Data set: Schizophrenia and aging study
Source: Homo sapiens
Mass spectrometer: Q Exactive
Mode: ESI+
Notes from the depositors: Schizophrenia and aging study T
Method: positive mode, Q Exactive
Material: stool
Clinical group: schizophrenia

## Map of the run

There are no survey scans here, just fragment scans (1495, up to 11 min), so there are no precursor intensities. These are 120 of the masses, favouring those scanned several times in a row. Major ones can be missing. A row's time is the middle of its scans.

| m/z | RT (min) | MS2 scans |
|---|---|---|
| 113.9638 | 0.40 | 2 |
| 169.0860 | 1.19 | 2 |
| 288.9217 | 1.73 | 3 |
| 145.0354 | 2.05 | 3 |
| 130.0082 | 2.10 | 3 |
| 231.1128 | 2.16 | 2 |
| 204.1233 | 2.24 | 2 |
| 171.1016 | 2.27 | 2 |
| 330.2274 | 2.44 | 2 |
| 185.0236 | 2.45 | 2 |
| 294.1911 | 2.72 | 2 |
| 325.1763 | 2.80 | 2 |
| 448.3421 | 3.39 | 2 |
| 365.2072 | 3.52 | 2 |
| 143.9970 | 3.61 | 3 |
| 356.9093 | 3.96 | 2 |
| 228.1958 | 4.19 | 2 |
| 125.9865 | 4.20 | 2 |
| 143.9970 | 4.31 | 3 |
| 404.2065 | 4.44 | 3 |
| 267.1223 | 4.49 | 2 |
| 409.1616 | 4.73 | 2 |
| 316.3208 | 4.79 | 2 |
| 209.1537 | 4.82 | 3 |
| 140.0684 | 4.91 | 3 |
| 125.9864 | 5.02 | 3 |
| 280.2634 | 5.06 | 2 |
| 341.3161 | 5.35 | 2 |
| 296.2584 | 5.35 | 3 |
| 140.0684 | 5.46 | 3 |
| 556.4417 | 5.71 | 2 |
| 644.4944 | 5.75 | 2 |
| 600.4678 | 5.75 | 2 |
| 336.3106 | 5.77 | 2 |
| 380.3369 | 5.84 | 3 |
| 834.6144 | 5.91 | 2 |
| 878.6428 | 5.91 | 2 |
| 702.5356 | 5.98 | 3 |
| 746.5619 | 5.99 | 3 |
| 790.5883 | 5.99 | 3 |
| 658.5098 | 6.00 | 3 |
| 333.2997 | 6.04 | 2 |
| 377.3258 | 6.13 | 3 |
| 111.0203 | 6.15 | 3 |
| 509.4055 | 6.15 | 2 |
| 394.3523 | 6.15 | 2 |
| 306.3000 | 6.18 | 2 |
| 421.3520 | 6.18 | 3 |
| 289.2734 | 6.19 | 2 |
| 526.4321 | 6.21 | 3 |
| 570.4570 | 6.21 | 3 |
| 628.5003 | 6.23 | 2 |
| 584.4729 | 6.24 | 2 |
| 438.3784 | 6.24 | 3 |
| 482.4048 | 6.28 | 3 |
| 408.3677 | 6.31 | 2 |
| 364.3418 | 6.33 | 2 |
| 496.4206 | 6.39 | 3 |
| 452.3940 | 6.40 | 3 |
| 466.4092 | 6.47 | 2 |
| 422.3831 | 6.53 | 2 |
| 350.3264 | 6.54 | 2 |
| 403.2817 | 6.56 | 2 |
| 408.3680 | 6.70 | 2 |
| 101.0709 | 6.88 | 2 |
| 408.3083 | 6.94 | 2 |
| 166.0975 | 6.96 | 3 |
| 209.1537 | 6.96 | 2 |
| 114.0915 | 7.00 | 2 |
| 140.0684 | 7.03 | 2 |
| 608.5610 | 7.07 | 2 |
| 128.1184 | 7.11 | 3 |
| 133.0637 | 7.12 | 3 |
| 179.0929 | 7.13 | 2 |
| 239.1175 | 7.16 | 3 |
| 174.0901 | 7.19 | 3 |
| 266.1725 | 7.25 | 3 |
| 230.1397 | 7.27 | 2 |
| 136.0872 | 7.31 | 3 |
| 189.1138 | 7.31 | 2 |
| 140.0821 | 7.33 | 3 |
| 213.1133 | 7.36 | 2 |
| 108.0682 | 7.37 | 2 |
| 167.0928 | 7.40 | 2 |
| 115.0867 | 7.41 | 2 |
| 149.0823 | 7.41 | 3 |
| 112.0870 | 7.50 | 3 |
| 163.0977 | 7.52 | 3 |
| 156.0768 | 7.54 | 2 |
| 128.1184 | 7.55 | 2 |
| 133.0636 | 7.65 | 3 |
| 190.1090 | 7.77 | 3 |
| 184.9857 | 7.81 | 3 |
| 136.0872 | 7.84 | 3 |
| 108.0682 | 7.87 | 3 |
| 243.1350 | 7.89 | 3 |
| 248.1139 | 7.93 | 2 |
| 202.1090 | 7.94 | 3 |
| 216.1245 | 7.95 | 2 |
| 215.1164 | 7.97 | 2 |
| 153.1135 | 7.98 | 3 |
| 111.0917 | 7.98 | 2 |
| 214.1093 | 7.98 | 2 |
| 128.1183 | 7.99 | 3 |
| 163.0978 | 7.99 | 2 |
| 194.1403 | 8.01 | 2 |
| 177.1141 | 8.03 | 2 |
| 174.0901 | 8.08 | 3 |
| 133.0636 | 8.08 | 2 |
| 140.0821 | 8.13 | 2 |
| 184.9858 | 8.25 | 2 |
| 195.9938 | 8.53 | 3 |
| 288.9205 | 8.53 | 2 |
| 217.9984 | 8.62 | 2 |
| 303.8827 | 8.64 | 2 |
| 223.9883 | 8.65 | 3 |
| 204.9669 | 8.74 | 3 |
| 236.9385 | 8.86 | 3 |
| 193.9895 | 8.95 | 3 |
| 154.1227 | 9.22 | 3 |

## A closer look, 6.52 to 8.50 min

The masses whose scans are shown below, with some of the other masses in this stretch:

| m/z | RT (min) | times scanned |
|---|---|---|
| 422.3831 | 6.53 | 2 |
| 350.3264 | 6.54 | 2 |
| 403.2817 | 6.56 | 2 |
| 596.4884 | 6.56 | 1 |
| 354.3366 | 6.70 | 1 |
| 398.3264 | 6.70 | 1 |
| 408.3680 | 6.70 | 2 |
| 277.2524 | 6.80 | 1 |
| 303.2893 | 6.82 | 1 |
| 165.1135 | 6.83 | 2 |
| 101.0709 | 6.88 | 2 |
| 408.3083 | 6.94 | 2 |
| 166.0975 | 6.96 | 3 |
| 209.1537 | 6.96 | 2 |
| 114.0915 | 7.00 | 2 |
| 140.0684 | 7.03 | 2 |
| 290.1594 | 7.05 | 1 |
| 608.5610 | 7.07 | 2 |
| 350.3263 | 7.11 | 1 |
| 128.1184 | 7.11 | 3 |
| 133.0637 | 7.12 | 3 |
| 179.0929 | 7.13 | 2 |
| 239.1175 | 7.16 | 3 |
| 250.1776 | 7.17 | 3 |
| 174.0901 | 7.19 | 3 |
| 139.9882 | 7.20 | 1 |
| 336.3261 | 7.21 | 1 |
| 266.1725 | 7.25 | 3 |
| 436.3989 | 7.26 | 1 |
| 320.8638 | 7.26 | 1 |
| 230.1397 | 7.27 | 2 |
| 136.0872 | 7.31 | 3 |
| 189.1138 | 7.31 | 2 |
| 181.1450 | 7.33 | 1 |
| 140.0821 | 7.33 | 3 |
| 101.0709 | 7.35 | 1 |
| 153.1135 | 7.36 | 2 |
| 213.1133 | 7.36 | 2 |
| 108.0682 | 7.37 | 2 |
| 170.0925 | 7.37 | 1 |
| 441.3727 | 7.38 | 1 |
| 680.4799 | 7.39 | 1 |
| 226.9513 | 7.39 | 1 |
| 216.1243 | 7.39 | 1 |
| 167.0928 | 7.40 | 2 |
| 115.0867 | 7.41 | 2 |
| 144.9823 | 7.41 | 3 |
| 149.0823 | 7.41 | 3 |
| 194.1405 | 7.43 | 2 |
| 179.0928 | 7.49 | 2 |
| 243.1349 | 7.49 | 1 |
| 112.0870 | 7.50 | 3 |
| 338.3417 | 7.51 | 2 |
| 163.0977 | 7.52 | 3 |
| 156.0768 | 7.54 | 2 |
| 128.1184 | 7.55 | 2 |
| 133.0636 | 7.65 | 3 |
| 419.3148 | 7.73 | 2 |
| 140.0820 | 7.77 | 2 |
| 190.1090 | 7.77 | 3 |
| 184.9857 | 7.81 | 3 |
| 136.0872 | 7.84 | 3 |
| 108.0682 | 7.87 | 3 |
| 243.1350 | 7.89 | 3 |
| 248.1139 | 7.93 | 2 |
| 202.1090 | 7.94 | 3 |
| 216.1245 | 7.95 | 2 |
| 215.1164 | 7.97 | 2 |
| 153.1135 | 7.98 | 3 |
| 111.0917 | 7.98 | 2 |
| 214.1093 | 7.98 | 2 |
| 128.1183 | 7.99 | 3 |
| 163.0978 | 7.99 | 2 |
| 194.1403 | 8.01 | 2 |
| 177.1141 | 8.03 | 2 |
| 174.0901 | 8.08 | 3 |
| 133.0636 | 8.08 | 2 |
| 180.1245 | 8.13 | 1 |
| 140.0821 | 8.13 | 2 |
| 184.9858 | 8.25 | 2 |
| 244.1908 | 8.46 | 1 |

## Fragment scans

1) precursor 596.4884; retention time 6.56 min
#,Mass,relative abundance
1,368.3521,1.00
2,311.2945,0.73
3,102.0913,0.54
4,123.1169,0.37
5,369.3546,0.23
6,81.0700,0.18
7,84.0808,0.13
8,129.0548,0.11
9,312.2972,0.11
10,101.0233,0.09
The ion is C35H66NO6+.
Peak formulas, by exact mass: 81.0700 C6H9+; 84.0808 C5H10N+; 101.0233 C4H5O3+; 102.0913 C5H12NO+; 123.1169 C9H15+; 129.0548 C6H9O3+; 311.2945 C20H39O2+; 368.3521 C23H46NO2+

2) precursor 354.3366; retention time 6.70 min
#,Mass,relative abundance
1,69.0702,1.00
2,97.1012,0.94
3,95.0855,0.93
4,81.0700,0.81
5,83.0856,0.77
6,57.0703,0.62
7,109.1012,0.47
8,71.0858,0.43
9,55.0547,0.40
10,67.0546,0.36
The ion is C22H44NO2+.
Peak formulas, by exact mass: 55.0547 C4H7+; 57.0703 C4H9+; 67.0546 C5H7+; 69.0702 C5H9+; 71.0858 C5H11+; 81.0700 C6H9+; 83.0856 C6H11+; 95.0855 C7H11+; 97.1012 C7H13+; 109.1012 C8H13+

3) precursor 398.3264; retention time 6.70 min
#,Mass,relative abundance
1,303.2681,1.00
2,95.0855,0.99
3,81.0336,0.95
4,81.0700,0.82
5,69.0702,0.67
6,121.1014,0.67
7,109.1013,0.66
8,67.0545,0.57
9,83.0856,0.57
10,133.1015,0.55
C23H44NO4+; most likely C23H40O4 as [M+NH4]+. No structure assigned.
Peak formulas, by exact mass: 67.0545 C5H7+; 69.0702 C5H9+; 81.0336 C5H5O+; 81.0700 C6H9+; 83.0856 C6H11+; 95.0855 C7H11+; 109.1013 C8H13+; 121.1014 C9H13+; 133.1015 C10H13+; 303.2681 C21H35O+
Ranked candidates for C23H40O4 [M+NH4]+: Persin, CCCCCC=CCC=CCCCCCCCC(=O)CC(O)COC(C)=O (20%); something else (80%)

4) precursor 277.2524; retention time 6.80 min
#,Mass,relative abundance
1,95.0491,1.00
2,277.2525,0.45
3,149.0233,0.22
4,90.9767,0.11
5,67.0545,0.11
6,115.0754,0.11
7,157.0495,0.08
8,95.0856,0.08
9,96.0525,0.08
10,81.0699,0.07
The ion is C19H33O+.
Peak formulas, by exact mass: 67.0545 C5H7+; 81.0699 C6H9+; 95.0491 C6H7O+; 95.0856 C7H11+; 277.2525 C19H33O+ precursor
Ranked candidates: 1-(furan-2-yl)pentadecan-1-ol, CCCCCCCCCCCCCCC(O)c1ccco1 as [M+H-H2O]+ (7%); 2-[(E)-pentadec-1-enyl]furan, CCCCCCCCCCCCCC=Cc1ccco1 as [M+H]+ (6%); something else (87%)

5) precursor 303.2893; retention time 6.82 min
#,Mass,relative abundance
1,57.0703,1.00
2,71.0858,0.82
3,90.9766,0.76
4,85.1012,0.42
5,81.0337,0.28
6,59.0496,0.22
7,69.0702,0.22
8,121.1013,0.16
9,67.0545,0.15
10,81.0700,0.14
C18H39O3+; most likely C18H38O3 as [M+H]+. No structure assigned.
Peak formulas, by exact mass: 57.0703 C4H9+; 59.0496 C3H7O+; 67.0545 C5H7+; 69.0702 C5H9+; 71.0858 C5H11+; 81.0700 C6H9+; 85.1012 C6H13+; 121.1013 C9H13+

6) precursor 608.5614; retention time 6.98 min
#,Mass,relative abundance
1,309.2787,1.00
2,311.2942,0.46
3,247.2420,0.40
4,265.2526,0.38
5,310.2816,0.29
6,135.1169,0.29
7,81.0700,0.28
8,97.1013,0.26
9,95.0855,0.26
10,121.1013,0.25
C38H74NO4+; most likely C38H70O4 as [M+NH4]+. No structure assigned.
Peak formulas, by exact mass: 81.0700 C6H9+; 95.0855 C7H11+; 97.1013 C7H13+; 121.1013 C9H13+; 135.1169 C10H15+; 247.2420 C18H31+; 265.2526 C18H33O+; 309.2787 C20H37O2+; 311.2942 C20H39O2+
Ranked candidates for C38H70O4 [M+NH4]+: Polyoxyethylene dioleate, CCCCCCCCC=CCCCCCCCC(=O)OCCOC(=O)CCCCCCCC=CCCCCCCCC (21%); 1-[(Z)-octadec-9-enoyl]oxyethyl (Z)-octadec-9-enoate, CCCCCCCCC=CCCCCCCCC(=O)OC(C)OC(=O)CCCCCCCC=CCCCCCCCC (17%); something else (62%)

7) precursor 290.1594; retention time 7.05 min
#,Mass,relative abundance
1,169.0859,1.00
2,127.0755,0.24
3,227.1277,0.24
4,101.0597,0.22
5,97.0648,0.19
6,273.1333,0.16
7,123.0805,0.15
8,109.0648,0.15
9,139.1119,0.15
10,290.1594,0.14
The ion is C13H24NO6+.
Peak formulas, by exact mass: 97.0648 C6H9O+; 101.0597 C5H9O2+; 109.0648 C7H9O+; 123.0805 C8H11O+; 127.0755 C7H11O2+; 139.1119 C9H15O+; 169.0859 C9H13O3+; 227.1277 C12H19O4+; 273.1333 C13H21O6+; 290.1594 C13H24NO6+ precursor

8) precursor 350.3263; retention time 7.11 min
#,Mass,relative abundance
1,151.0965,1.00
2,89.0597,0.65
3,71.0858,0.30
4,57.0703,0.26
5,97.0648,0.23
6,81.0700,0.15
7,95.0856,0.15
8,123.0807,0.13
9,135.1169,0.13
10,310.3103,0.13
C19H44NO4+; most likely C19H40O4 as [M+NH4]+. No structure assigned. Class: Organooxygen compounds.
Peak formulas, by exact mass: 57.0703 C4H9+; 71.0858 C5H11+; 81.0700 C6H9+; 95.0856 C7H11+; 97.0648 C6H9O+; 123.0807 C8H11O+; 135.1169 C10H15+; 151.0965 C6H15O4+
Ranked candidates for C19H40O4 [M+NH4]+: 2-[2-(2-tridecoxyethoxy)ethoxy]ethanol, CCCCCCCCCCCCCOCCOCCOCCO (44%); 2-[2-[2-(11-methyldodecoxy)ethoxy]ethoxy]ethanol, CC(C)CCCCCCCCCCOCCOCCOCCO (4%); something else (52%)

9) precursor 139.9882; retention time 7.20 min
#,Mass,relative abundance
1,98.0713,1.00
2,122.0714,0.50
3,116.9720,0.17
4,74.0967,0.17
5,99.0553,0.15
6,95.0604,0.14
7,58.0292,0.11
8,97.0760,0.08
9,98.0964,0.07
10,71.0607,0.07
No confident formula. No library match.

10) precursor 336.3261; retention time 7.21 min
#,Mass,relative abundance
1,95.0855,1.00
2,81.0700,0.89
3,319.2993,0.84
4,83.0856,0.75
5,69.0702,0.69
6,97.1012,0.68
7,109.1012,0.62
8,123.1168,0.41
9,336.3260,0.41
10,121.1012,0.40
C22H42NO+; most likely C22H41NO as [M+H]+. No structure assigned.
Peak formulas, by exact mass: 69.0702 C5H9+; 81.0700 C6H9+; 83.0856 C6H11+; 95.0855 C7H11+; 97.1012 C7H13+; 109.1012 C8H13+; 121.1012 C9H13+; 123.1168 C9H15+; 319.2993 C22H39O+; 336.3260 C22H42NO+ precursor

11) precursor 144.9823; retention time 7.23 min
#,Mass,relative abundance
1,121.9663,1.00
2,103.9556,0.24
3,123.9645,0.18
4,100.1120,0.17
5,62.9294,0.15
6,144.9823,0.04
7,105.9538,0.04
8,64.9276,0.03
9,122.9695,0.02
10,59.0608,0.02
Likely inorganic or metal-containing ion.

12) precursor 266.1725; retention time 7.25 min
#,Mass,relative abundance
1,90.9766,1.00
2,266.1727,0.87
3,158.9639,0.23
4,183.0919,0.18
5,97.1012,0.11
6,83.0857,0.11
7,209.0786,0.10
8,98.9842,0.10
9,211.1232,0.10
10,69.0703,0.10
The ion is C13H25NNaO3+. This ion alone may not settle the call. Some main peaks are unassigned, so the spectrum may be mixed.

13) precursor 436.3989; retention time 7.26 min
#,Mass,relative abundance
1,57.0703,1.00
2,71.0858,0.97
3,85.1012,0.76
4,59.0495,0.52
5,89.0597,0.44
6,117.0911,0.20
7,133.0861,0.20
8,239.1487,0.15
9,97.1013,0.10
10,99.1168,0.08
[M+NH4]+ of C24H50O5; a weak lead is CCCCCCCCCCCCOCC(C)OCC(C)OCC(C)OCC(C)O or something close to it. Class: Organooxygen compounds.
Peak formulas, by exact mass: 57.0703 C4H9+; 59.0495 C3H7O+; 71.0858 C5H11+; 85.1012 C6H13+; 97.1013 C7H13+; 99.1168 C7H15+; 117.0911 C6H13O2+

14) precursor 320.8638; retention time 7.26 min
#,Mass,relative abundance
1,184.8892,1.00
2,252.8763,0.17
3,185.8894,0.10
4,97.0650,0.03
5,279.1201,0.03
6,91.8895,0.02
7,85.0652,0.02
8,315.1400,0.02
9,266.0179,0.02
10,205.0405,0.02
Likely inorganic or metal-containing ion.

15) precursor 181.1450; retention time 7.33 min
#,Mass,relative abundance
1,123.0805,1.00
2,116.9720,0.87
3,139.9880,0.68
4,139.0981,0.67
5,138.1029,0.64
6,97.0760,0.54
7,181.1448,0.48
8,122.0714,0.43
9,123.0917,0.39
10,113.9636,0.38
Best ion formula, uncertain: C9H17N4+. A better scan would help confirm this.
Peak formulas, by exact mass: 97.0760 C5H9N2+; 122.0714 C6H8N3+; 123.0917 C7H11N2+; 138.1029 C7H12N3+; 139.0981 C6H11N4+; 181.1448 C9H17N4+ precursor

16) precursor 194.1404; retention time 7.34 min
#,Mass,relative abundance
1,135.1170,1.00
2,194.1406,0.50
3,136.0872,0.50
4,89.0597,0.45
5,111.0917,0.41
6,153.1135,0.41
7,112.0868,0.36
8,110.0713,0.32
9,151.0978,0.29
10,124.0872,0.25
The ion is C9H16N5+. A better scan would help confirm this.
Peak formulas, by exact mass: 110.0713 C5H8N3+; 111.0917 C6H11N2+; 112.0868 C5H10N3+; 124.0872 C6H10N3+; 136.0872 C7H10N3+; 151.0978 C7H11N4+; 153.1135 C7H13N4+; 194.1406 C9H16N5+ precursor

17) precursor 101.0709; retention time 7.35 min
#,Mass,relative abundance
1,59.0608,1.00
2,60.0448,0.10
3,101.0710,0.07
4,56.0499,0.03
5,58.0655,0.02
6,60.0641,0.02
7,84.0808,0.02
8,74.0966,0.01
C4H9N2O+; most likely C4H8N2O as [M+H]+. No structure assigned. Class: Carboxylic acids and derivatives.
Peak formulas, by exact mass: 59.0608 C2H7N2+; 60.0448 C2H6NO+; 101.0710 C4H9N2O+ precursor
Ranked candidates for C4H8N2O [M+H]+: N-(1-aminoethylidene)acetamide, CC(=O)N=C(C)N (20%); N-(methyliminomethyl)acetamide, CN=CNC(C)=O (5%); something else (75%)

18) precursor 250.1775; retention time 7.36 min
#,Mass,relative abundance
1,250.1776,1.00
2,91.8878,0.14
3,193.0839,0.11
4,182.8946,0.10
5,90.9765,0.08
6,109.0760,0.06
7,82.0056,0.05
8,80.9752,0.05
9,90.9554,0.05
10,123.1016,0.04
The ion is C13H25NNaO2+. This ion alone may not settle the call.

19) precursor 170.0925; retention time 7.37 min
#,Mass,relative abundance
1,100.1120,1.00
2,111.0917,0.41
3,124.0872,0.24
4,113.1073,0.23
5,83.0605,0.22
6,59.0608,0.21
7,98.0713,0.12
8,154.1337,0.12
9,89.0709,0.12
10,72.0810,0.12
C7H12N3O2+; most likely C7H11N3O2 as [M+H]+. No structure assigned.
Peak formulas, by exact mass: 59.0608 C2H7N2+; 72.0810 C4H10N+; 83.0605 C4H7N2+; 89.0709 C3H9N2O+; 98.0713 C4H8N3+; 111.0917 C6H11N2+; 124.0872 C6H10N3+
Ranked candidates: 1-Methyl-L-histidine, Cn1cnc(CC(N)C(=O)O)c1 as [M+H]+ (6%); 3-methylhistidine, C[n+]1c[nH]cc1CC(N)C(=O)O as [M+H]+ (6%); 2-(1H-imidazol-5-ylmethylamino)propanoic acid, CC(NCc1cnc[nH]1)C(=O)O as [M+H]+ (4%); something else (84%)

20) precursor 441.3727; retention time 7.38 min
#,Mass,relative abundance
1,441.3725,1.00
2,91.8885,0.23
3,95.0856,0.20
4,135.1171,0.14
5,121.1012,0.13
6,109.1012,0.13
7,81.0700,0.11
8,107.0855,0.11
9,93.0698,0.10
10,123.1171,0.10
The ion is C30H49O2+. Class: Prenol lipids.
Peak formulas, by exact mass: 81.0700 C6H9+; 93.0698 C7H9+; 95.0856 C7H11+; 107.0855 C8H11+; 109.1012 C8H13+; 121.1012 C9H13+; 123.1171 C9H15+; 135.1171 C10H15+; 441.3725 C30H49O2+ precursor
Ranked candidates for C30H48O2 [M+H]+: Canophyllal, CC1C(=O)CCC2C1(C)CCC1C2(C)CCC2(C)C3CC(C)(C)CCC3(C=O)CCC12C (25%); 11-oxo-alpha-amyrin, CC1CCC2(C)CCC3(C)C(=CC(=O)C4C5(C)CCC(O)C(C)(C)C5CCC43C)C2C1C (8%); CC1C(=O)CCC2C3(C)CCC4(C)C5CC(C)(C)CCC5(C)CCC4(C)C3CCC12C=O (5%); CC1(C)CCC2(C)CCC3(C)C(C(=O)C=C4C5(C)CCC(O)C(C)(C)C5CCC43C)C2C1 (3%); friedelane-3,7-dione, CC1C(=O)CCC2C1(C)CC(=O)C1C2(C)CCC2(C)C3CC(C)(C)CCC3(C)CCC12C (3%); something else (56%)

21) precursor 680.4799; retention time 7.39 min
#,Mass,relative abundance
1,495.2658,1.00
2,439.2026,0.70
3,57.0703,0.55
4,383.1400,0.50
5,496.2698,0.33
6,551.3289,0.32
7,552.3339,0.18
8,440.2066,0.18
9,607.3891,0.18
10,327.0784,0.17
Tentatively Tris(2,4-di-tert-butylphenyl)phosphate, CC(C)(C)c1ccc(OP(=O)(Oc2ccc(C(C)(C)C)cc2C(C)(C)C)Oc2ccc(C(C)(C)C)cc2C(C)(C)C)c(C(C)(C)C)c1 (C42H63O4P, [M+NH4]+).
Peak formulas, by exact mass: 57.0703 C4H9+; 327.0784 C18H16O4P+; 383.1400 C22H24O4P+; 439.2026 C26H32O4P+; 495.2658 C30H40O4P+; 551.3289 C34H48O4P+
Ranked candidates for C42H63O4P [M+NH4]+: Tris(2,4-di-tert-butylphenyl)phosphate, CC(C)(C)c1ccc(OP(=O)(Oc2ccc(C(C)(C)C)cc2C(C)(C)C)Oc2ccc(C(C)(C)C)cc2C(C)(C)C)c(C(C)(C)C)c1 (59%); tris(3,5-ditert-butylphenyl) phosphate, CC(C)(C)c1cc(OP(=O)(Oc2cc(C(C)(C)C)cc(C(C)(C)C)c2)Oc2cc(C(C)(C)C)cc(C(C)(C)C)c2)cc(C(C)(C)C)c1 (6%); something else (35%)

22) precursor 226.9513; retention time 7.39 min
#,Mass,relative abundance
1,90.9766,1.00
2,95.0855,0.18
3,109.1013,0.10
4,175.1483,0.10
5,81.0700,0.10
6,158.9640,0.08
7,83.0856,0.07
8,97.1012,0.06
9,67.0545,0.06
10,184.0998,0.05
Likely salt cluster ion.

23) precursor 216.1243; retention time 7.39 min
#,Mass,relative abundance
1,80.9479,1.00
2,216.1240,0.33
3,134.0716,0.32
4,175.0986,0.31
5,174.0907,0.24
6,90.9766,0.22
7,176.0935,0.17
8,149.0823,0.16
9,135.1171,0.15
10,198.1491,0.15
Best ion formula, uncertain: C11H14N5+. The call may need more than this one scan.

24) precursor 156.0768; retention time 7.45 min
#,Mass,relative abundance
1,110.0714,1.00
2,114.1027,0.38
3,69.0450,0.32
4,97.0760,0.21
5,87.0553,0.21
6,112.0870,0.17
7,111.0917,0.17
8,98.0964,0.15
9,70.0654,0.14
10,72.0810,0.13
Tentatively histidine, NC(Cc1c[nH]cn1)C(=O)O (C6H9N3O2, [M+H]+).
Peak formulas, by exact mass: 69.0450 C3H5N2+; 70.0654 C4H8N+; 72.0810 C4H10N+; 87.0553 C3H7N2O+; 97.0760 C5H9N2+; 110.0714 C5H8N3+; 112.0870 C5H10N3+
Ranked candidates for C6H9N3O2 [M+H]+: histidine, NC(Cc1c[nH]cn1)C(=O)O (63%); something else (37%)

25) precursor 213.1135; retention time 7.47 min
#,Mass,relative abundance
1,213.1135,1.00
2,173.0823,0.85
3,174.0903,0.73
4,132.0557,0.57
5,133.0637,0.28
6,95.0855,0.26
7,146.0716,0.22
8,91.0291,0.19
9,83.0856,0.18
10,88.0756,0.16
Best ion formula, uncertain: C12H13N4+.
Peak formulas, by exact mass: 91.0291 C5H3N2+; 132.0557 C7H6N3+; 133.0637 C7H7N3+•; 146.0716 C8H8N3+; 173.0823 C9H9N4+; 174.0903 C9H10N4+•; 213.1135 C12H13N4+ precursor

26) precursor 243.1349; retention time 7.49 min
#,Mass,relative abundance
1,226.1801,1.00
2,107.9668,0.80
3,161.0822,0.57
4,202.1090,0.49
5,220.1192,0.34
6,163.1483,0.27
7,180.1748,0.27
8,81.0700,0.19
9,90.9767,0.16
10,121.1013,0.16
The ion is C12H15N6+. This ion alone may not settle the call. Some main peaks are unassigned, so the spectrum may be mixed.

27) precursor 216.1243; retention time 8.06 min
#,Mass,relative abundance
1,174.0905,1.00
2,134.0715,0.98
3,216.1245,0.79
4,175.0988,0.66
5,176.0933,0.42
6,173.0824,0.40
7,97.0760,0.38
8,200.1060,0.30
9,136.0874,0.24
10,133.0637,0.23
The ion is C11H14N5+. This ion alone may not settle the call.
Peak formulas, by exact mass: 97.0760 C5H9N2+; 133.0637 C7H7N3+•; 134.0715 C7H8N3+; 136.0874 C7H10N3+; 173.0824 C9H9N4+; 174.0905 C9H10N4+•; 175.0988 C9H11N4+; 176.0933 C8H10N5+; 200.1060 C11H12N4+•; 216.1245 C11H14N5+ precursor

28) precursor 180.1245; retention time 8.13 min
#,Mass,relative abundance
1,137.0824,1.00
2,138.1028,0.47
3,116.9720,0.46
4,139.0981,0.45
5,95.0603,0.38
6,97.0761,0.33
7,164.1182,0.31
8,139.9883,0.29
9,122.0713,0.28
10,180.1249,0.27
The ion is C8H14N5+.
Peak formulas, by exact mass: 95.0603 C5H7N2+; 97.0761 C5H9N2+; 122.0713 C6H8N3+; 137.0824 C6H9N4+; 138.1028 C7H12N3+; 139.0981 C6H11N4+; 180.1249 C8H14N5+ precursor

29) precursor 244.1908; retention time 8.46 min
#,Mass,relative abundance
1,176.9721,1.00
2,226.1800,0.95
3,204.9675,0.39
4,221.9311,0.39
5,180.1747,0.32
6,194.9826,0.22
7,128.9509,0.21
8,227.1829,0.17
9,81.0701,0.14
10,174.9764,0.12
The ion is C13H26NO3+. Some main peaks are unassigned, so the spectrum may be mixed.

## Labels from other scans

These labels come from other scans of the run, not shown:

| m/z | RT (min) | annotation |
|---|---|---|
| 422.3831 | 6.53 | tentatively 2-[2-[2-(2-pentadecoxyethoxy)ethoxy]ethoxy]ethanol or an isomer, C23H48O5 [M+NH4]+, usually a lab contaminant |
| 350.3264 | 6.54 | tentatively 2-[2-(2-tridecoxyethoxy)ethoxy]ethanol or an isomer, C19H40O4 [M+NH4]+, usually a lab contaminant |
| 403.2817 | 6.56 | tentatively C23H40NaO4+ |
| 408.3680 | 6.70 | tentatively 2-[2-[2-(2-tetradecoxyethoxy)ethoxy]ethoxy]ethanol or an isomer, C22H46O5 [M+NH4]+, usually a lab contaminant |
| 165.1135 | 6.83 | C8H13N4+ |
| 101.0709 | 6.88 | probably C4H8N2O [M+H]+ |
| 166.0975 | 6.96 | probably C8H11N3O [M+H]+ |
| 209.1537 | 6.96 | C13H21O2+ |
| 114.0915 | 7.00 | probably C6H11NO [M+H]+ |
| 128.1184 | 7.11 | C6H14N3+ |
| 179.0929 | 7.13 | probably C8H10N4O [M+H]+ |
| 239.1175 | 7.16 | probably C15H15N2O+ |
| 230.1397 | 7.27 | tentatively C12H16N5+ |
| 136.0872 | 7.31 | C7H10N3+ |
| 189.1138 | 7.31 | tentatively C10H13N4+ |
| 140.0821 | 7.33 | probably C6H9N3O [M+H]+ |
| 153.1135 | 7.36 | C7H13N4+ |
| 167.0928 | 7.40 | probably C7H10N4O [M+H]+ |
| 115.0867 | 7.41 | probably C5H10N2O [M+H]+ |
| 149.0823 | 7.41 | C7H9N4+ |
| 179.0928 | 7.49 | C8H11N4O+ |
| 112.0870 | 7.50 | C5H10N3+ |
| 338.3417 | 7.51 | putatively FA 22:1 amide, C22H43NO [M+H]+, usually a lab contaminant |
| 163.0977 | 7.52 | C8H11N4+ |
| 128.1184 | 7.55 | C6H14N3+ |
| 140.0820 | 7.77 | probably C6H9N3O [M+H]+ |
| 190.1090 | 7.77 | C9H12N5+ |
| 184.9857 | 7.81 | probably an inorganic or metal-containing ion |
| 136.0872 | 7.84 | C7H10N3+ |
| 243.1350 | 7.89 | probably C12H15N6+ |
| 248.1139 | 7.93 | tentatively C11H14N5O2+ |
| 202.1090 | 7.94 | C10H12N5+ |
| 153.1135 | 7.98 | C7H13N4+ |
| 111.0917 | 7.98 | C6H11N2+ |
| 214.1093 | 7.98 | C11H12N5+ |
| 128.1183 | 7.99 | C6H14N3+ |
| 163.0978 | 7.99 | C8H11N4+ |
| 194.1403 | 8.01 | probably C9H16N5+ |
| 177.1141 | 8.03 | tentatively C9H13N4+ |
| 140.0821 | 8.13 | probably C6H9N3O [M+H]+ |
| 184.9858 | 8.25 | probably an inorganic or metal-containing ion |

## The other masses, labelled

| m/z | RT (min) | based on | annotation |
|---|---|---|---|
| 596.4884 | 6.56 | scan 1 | C35H66NO6+ |
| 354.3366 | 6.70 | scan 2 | C22H44NO2+ |
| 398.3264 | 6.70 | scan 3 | probably C23H40O4 [M+NH4]+ |
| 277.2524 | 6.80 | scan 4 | C19H33O+ |
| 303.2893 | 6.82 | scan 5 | probably C18H38O3 [M+H]+ |
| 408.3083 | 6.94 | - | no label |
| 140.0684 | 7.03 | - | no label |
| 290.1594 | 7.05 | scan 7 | C13H24NO6+ |
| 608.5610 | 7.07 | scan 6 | probably C38H70O4 [M+NH4]+ |
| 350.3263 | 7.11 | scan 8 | probably C19H40O4 [M+NH4]+, in a PEG-type series, so probably a contaminant |
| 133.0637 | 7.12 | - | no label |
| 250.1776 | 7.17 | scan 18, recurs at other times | probably C13H25NNaO2+ (perhaps background, or a peak's tail) |
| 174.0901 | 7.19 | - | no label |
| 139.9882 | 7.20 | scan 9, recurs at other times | no label (perhaps background, or a peak's tail) |
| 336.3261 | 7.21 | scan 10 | probably C22H41NO [M+H]+ |
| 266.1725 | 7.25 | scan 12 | probably C13H25NNaO3+ (the spectrum may be mixed) |
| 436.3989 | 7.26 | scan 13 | tentatively CCCCCCCCCCCCOCC(C)OCC(C)OCC(C)OCC(C)O or an isomer, C24H50O5 [M+NH4]+, usually a lab contaminant |
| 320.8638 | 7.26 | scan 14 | probably an inorganic or metal-containing ion |
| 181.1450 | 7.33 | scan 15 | tentatively C9H17N4+ |
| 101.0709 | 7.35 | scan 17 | probably C4H8N2O [M+H]+ |
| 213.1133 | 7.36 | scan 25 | tentatively C12H13N4+ |
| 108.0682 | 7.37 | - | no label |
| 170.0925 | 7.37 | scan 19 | probably C7H11N3O2 [M+H]+ |
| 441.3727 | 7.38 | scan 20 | C30H49O2+ |
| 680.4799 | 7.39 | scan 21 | tentatively Tris(2,4-di-tert-butylphenyl)phosphate, C42H63O4P [M+NH4]+, usually a lab contaminant |
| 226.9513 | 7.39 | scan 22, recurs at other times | probably a salt cluster ion (perhaps background, or a peak's tail) |
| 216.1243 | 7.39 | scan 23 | tentatively C11H14N5+ |
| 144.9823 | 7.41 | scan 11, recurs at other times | probably an inorganic or metal-containing ion (perhaps background, or a peak's tail) |
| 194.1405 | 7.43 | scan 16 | probably C9H16N5+ |
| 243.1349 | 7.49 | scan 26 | probably C12H15N6+ (the spectrum may be mixed) |
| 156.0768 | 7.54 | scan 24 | tentatively histidine, C6H9N3O2 [M+H]+ |
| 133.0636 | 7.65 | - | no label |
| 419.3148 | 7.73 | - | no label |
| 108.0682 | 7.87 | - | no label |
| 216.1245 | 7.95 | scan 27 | probably C11H14N5+ |
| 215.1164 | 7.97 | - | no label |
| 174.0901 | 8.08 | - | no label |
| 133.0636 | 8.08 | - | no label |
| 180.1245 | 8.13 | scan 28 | C8H14N5+ |
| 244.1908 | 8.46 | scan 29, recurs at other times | probably C13H26NO3+ (the spectrum may be mixed) (perhaps background, or a peak's tail) |